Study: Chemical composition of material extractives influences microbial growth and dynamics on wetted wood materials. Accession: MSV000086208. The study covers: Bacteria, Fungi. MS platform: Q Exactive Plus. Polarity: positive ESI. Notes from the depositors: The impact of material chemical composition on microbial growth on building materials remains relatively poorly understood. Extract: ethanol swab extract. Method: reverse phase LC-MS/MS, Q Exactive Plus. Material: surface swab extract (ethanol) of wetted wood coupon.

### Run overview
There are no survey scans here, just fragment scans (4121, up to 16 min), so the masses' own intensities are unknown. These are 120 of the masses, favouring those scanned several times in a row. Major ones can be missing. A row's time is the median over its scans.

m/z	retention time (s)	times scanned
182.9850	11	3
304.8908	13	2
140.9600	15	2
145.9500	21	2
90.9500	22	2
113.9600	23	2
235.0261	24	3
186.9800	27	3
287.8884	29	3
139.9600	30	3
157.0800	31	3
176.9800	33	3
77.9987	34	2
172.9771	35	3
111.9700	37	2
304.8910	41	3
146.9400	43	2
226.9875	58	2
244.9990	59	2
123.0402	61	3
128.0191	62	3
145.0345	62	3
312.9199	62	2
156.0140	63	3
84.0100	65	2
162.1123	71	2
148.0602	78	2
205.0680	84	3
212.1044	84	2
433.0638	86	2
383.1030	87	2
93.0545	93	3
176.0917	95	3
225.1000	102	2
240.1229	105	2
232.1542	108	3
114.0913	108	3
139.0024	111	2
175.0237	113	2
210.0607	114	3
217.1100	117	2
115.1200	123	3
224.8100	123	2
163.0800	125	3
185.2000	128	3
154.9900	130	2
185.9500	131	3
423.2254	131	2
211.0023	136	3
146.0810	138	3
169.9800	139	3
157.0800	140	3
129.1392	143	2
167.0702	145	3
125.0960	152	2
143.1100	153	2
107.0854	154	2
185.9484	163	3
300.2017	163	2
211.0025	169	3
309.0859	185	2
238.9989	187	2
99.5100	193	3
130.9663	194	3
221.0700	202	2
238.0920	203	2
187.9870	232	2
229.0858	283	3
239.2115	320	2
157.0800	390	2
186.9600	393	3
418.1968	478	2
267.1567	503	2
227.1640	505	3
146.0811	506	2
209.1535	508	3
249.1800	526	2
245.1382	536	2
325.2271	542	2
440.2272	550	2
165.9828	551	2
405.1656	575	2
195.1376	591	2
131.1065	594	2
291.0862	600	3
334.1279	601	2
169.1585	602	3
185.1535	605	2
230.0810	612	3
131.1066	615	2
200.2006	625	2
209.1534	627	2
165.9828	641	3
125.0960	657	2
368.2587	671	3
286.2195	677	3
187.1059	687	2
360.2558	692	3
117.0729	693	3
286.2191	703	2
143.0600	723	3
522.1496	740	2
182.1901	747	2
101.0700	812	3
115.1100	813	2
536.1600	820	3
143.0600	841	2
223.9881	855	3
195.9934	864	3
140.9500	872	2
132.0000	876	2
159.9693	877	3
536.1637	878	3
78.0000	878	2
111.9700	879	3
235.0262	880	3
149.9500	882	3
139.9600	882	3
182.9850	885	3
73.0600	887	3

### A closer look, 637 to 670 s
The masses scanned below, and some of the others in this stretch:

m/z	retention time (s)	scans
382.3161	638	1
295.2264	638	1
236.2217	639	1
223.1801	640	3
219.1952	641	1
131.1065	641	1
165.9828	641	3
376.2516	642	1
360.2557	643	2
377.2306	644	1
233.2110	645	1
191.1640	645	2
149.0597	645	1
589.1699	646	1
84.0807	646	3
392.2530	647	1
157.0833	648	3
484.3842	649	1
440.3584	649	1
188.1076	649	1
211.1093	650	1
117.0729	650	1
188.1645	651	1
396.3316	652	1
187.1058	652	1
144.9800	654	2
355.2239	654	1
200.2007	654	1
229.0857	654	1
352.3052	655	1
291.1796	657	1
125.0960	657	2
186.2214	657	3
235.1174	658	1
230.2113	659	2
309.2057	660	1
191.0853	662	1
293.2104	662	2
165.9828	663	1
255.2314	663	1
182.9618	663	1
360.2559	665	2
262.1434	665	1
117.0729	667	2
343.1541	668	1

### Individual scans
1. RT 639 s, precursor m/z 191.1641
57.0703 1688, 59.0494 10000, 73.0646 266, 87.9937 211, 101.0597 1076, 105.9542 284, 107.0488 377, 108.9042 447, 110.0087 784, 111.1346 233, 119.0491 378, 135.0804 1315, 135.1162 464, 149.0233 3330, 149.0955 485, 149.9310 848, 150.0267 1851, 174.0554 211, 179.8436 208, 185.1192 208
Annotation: C10H23O3+; most likely C10H22O3 as [M+H]+. No structure assigned. Likely class: Organooxygen compounds.
Structure candidates for C10H22O3 [M+H]+, most likely first: 1-(1-butoxypropan-2-yloxy)propan-2-ol, CCCCOCC(C)OCC(C)O: 17% | 3-(3-butoxypropoxy)propan-1-ol, CCCCOCCCOCCCO (in silico): 3% | not listed: 80%

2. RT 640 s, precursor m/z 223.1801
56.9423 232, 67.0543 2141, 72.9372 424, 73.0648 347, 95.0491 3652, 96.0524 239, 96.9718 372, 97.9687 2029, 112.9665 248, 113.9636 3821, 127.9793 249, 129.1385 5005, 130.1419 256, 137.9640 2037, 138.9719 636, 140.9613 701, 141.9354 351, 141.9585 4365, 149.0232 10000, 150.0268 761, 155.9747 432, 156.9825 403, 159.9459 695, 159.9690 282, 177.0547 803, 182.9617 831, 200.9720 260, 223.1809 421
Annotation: Best ion formula, uncertain: C13H23N2O+. This spectrum alone may not be enough to confirm it. Much of the strong signal is not assigned to this ion.

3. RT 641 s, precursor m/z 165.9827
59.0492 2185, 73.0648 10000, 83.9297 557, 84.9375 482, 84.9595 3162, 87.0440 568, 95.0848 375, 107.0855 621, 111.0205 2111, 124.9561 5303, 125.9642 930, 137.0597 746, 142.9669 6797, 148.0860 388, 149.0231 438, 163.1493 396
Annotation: Formula: undetermined. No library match.

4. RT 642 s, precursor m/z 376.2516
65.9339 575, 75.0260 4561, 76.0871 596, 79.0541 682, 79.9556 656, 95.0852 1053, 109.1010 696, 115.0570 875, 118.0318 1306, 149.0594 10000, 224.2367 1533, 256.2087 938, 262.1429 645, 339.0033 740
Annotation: By mass alone: 76.0871 C2H10N3+. Tentative formulas, best first: C19H38NO4S+, score 0.45. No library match.

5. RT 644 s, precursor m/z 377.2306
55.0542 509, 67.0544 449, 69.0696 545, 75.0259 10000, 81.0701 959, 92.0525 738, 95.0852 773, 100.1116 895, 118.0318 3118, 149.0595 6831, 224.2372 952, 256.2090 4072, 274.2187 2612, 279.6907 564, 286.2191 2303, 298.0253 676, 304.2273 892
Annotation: Best ion formula, uncertain: C22H33O5+. This scan alone may not settle the call. Much of the strong signal is not assigned to this ion.

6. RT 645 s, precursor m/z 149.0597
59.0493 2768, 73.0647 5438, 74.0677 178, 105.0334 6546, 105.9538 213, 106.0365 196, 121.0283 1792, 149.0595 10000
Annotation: The ion is C9H9O2+.
Structure candidates, most likely first: 2-Hydroxyethyl benzoate, O=C(OCCO)c1ccccc1 as [M+H-H2O]+: 18% | Vinyl benzoate, C=COC(=O)c1ccccc1 as [M+H]+: 5% | Cinnamic acid, O=C(O)C=Cc1ccccc1 as [M+H]+: 4% | not listed: 73%

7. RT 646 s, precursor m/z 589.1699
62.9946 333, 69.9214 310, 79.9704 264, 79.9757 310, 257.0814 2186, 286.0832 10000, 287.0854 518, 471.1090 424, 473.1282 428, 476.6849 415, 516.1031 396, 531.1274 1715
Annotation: C32H29O11+; most likely C32H28O11 as [M+H]+. No structure assigned. Likely class: Naphthopyrans.
Structure candidates for C32H28O11 [M+H]+, most likely first: Aurasperone E, COc1cc(OC)c2c(O)c3c(=O)cc(C)oc3c(-c3c(OC)cc4cc5c(c(O)c4c3OC)C(=O)CC(C)(O)O5)c2c1: 9% | Rubasperone F, COc1cc(OC)c2c(O)c3c(=O)cc(C)oc3c(-c3c(OC)cc(OC)c4c(O)c5c(cc34)OC(C)(O)CC5=O)c2c1: 4% | 2-hydroxydihydronigerone, COc1cc(OC)c2c(O)c3c(c(-c4c5cc(OC)cc(OC)c5c(O)c5c(=O)cc(C)oc45)c2c1)OC(C)(O)CC3=O: 4% | COc1cc(OC)c2c(O)c3c(=O)cc(C)oc3c(-c3c(OC)cc4cc(O)c5c(c4c3OC)OC(C)(O)CC5=O)c2c1: 3% | not listed: 80%

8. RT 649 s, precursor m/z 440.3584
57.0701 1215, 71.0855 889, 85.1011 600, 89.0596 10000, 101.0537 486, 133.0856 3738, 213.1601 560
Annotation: Assigned product ions: 133.0856 C6H13O3+, 89.0596 C4H9O2+, 85.1011 C6H13+, 71.0855 C5H11+, 57.0701 C4H9+. Tentatively CCCCCCCCCCOCCOCCOCCOCCOCCOCCO or a related isomer (C22H46O7, [M+NH4]+).

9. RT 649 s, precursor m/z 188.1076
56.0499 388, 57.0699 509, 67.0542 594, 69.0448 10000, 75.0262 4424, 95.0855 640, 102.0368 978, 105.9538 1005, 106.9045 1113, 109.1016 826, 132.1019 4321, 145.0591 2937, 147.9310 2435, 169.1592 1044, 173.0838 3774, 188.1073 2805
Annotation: By mass alone: 109.1016 C8H13+. Formula: undetermined. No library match.

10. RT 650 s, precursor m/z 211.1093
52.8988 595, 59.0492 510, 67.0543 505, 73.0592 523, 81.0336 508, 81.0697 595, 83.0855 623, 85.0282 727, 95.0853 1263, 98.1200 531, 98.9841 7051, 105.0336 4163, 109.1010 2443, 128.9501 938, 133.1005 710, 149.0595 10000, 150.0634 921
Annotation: Peaks explained: 109.1010 C8H13+, 98.9841 H4O4P+, 95.0853 C7H11+, 83.0855 C6H11+. Best ion formula, uncertain: C8H20O4P+.

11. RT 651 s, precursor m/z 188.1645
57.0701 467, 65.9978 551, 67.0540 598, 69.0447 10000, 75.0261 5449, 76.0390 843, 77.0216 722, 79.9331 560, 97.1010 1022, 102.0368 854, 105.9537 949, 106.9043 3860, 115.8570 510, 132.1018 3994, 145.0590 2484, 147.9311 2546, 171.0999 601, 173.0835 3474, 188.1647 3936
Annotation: Neutral losses: C4H8 to 132.1018, C3H9NO2 to 97.1010. Assigned ions: 132.1018 C6H14NO2+, 97.1010 C7H13+, 76.0390 C2H6NO2+, 67.0540 C5H7+, 57.0701 C4H9+. Best ion formula, uncertain: C10H22NO2+. Much of the strong signal is not assigned to this ion.

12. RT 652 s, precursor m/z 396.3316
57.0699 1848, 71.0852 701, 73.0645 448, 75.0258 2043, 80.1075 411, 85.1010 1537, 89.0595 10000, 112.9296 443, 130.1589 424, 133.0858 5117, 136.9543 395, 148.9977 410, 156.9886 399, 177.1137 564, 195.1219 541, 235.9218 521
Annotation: C20H46NO6+; most likely C20H42O6 as [M+NH4]+. No structure assigned. Likely class: Organooxygen compounds.
Structure candidates for C20H42O6 [M+NH4]+, most likely first: 2-[2-[2-[2-(2-decoxyethoxy)ethoxy]ethoxy]ethoxy]ethanol, CCCCCCCCCCOCCOCCOCCOCCOCCO: 49% | CCCCCCC(C)CCOCCOCCOCCOCCOCCO: 4% | CCCCC(C)CCCCOCCOCCOCCOCCOCCO: 3% | not listed: 44%

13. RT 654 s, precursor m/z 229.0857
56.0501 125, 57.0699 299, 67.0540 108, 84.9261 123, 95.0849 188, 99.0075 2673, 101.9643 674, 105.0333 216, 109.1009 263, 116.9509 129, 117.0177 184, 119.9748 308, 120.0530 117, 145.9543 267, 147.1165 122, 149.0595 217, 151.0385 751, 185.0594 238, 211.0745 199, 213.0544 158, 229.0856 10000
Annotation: C14H13O3+; most likely C14H12O3 as [M+H]+. No structure assigned. Likely class: Benzene and substituted derivatives.
Structure candidates for C14H12O3 [M+H]+, most likely first: oxybenzone, COc1ccc(C(=O)c2ccccc2)c(O)c1: 35% | (3,4-dihydroxy-5-methylphenyl)-phenylmethanone, Cc1cc(C(=O)c2ccccc2)cc(O)c1O: 3% | not listed: 62%

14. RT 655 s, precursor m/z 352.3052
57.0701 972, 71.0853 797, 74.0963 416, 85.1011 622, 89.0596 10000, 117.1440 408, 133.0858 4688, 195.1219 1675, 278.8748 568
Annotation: Tentatively 2-[2-[2-(2-decoxyethoxy)ethoxy]ethoxy]ethanol, CCCCCCCCCCOCCOCCOCCOCCO or a related isomer (C18H38O5, [M+NH4]+). Likely class: Organooxygen compounds.

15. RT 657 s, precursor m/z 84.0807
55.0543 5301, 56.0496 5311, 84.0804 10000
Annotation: Neutral losses: C2H4 to 56.0496. Assigned product ions: 56.0496 C3H6N+, 55.0543 C4H7+. C5H10N+; most likely C5H9N as [M+H]+. No structure assigned.
Structure candidates for C5H9N [M+H]+, most likely first: 1,2,3,6-Tetrahydropyridine, C1=CCNCC1: 14% | 2-methyl-1-pyrroline, CC1=NCCC1: 3% | not listed: 83%

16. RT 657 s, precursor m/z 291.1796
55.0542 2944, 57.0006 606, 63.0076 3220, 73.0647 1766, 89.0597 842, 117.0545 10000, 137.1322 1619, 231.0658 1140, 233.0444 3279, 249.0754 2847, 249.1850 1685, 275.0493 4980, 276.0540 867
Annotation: C14H27O6+; most likely C14H26O6 as [M+H]+. No structure assigned.
Structure candidates for C14H26O6 [M+H]+, most likely first: CCCCOC(=O)OCCCCOC(=O)OCCCC (in silico): 5% | CC(C)COC(=O)OC(C)C(C)OC(=O)OCC(C)C: 5% | 1-butoxycarbonyloxybutan-2-yl butyl carbonate, CCCCOC(=O)OCC(CC)OC(=O)OCCCC: 3% | 3-butoxycarbonyloxybutan-2-yl butyl carbonate, CCCCOC(=O)OC(C)C(C)OC(=O)OCCCC: 3% | not listed: 84%

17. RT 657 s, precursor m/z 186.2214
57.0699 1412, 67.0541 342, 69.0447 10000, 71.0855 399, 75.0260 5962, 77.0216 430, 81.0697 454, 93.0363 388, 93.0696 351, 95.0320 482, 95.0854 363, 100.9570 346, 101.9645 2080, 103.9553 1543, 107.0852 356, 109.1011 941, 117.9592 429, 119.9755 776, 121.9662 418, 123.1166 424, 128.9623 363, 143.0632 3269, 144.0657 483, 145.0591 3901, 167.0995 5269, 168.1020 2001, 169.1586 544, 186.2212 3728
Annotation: Best ion formula, uncertain: C12H28N+. This spectrum alone may not be enough to confirm it. Much of the strong signal is not assigned to this ion.

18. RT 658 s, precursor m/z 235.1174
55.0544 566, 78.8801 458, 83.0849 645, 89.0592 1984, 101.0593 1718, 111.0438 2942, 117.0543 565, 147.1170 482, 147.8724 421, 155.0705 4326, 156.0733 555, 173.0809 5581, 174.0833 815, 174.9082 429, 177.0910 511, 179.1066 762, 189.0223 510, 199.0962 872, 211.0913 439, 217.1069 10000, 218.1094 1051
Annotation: C10H19O6+; most likely C10H18O6 as [M+H]+. No structure assigned.
Structure candidates for C10H18O6 [M+H]+, most likely first: bis(2-hydroxyethyl) hexanedioate, O=C(CCCCC(=O)OCCO)OCCO: 31% | bis(2-hydroxyethyl) 2,3-dimethylbutanedioate, CC(C(=O)OCCO)C(C)C(=O)OCCO: 3% | not listed: 66%

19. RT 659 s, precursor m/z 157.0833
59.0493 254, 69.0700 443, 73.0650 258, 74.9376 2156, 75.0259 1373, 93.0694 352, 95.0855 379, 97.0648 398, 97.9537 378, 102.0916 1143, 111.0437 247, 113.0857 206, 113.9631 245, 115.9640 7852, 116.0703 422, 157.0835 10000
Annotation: The ion is C6H14NaO3+. This ion alone may not settle the call. Much of the strong signal is not assigned to this ion.

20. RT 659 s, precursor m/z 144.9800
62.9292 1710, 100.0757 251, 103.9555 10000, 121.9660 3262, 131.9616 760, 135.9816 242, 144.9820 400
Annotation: Reads as inorganic or metal-containing ion.

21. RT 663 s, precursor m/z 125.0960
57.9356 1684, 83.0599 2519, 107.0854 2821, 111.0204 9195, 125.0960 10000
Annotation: Neutral losses: H2O to 107.0854. Best ion formula, uncertain: C8H13O+.

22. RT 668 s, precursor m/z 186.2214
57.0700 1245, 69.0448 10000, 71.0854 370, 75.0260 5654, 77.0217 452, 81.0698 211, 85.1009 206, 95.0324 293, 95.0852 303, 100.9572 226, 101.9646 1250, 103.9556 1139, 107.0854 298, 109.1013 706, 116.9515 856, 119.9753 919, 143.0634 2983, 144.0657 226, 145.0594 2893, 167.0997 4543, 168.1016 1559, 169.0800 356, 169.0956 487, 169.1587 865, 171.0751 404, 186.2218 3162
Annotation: Best ion formula, uncertain: C12H28N+. This spectrum alone may not be enough to confirm it. Much of the strong signal is not assigned to this ion.

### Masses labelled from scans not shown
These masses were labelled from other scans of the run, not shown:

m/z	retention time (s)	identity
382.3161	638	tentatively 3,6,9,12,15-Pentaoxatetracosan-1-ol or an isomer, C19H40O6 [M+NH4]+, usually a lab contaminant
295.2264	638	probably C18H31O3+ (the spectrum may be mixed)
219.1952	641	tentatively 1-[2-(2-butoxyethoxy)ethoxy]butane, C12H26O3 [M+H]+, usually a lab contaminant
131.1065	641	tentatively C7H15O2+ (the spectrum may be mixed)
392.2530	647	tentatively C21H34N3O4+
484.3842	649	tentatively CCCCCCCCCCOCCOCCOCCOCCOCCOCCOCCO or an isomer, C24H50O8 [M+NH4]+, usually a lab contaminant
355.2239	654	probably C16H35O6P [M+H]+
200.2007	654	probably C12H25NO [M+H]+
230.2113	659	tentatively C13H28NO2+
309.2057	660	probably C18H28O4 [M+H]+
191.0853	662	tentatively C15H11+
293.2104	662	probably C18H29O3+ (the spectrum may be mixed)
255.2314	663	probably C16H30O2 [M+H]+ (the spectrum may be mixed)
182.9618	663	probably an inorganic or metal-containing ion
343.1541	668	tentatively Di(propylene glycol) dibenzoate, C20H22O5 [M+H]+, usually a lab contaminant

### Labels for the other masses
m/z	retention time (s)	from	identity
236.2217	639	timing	probably [M+NH4]+ of the molecule that gives 219.1952 (tentatively 1-[2-(2-butoxyethoxy)ethoxy]butane), usually a lab contaminant
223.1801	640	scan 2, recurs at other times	tentatively C13H23N2O+ (the spectrum may be mixed) (perhaps background, or a peak's tail)
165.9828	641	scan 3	unknown
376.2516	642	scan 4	unknown
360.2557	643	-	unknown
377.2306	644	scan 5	tentatively C22H33O5+ (the spectrum may be mixed)
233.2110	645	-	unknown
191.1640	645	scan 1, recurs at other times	probably C10H22O3 [M+H]+ (perhaps background, or a peak's tail)
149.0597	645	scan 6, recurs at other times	C9H9O2+ (perhaps background, or a peak's tail)
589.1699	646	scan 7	probably C32H28O11 [M+H]+
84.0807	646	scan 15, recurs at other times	probably C5H9N [M+H]+ (perhaps background, or a peak's tail)
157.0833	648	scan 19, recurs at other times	probably C6H14NaO3+ (the spectrum may be mixed) (perhaps background, or a peak's tail)
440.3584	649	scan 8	tentatively CCCCCCCCCCOCCOCCOCCOCCOCCOCCO or an isomer, C22H46O7 [M+NH4]+, usually a lab contaminant
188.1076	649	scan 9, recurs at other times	unknown (perhaps background, or a peak's tail)
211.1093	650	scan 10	tentatively C8H20O4P+
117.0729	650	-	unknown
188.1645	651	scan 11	tentatively C10H22NO2+ (the spectrum may be mixed)
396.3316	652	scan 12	probably C20H42O6 [M+NH4]+
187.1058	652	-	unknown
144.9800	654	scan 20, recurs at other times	probably an inorganic or metal-containing ion (perhaps background, or a peak's tail)
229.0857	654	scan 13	probably C14H12O3 [M+H]+
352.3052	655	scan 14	tentatively 2-[2-[2-(2-decoxyethoxy)ethoxy]ethoxy]ethanol or an isomer, C18H38O5 [M+NH4]+, usually a lab contaminant
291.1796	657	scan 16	probably C14H26O6 [M+H]+
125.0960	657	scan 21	tentatively C8H13O+
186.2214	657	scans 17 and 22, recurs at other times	tentatively C12H28N+ (the spectrum may be mixed) (perhaps background, or a peak's tail)
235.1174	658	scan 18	probably C10H18O6 [M+H]+
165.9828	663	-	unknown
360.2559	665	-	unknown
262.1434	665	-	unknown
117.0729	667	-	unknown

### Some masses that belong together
- At 641 s, 2 masses probably come from one molecule, tentatively 1-[2-(2-butoxyethoxy)ethoxy]butane (C12H26O3), usually a lab contaminant: 219.1952 [M+H]+ and 236.2217 [M+NH4]+.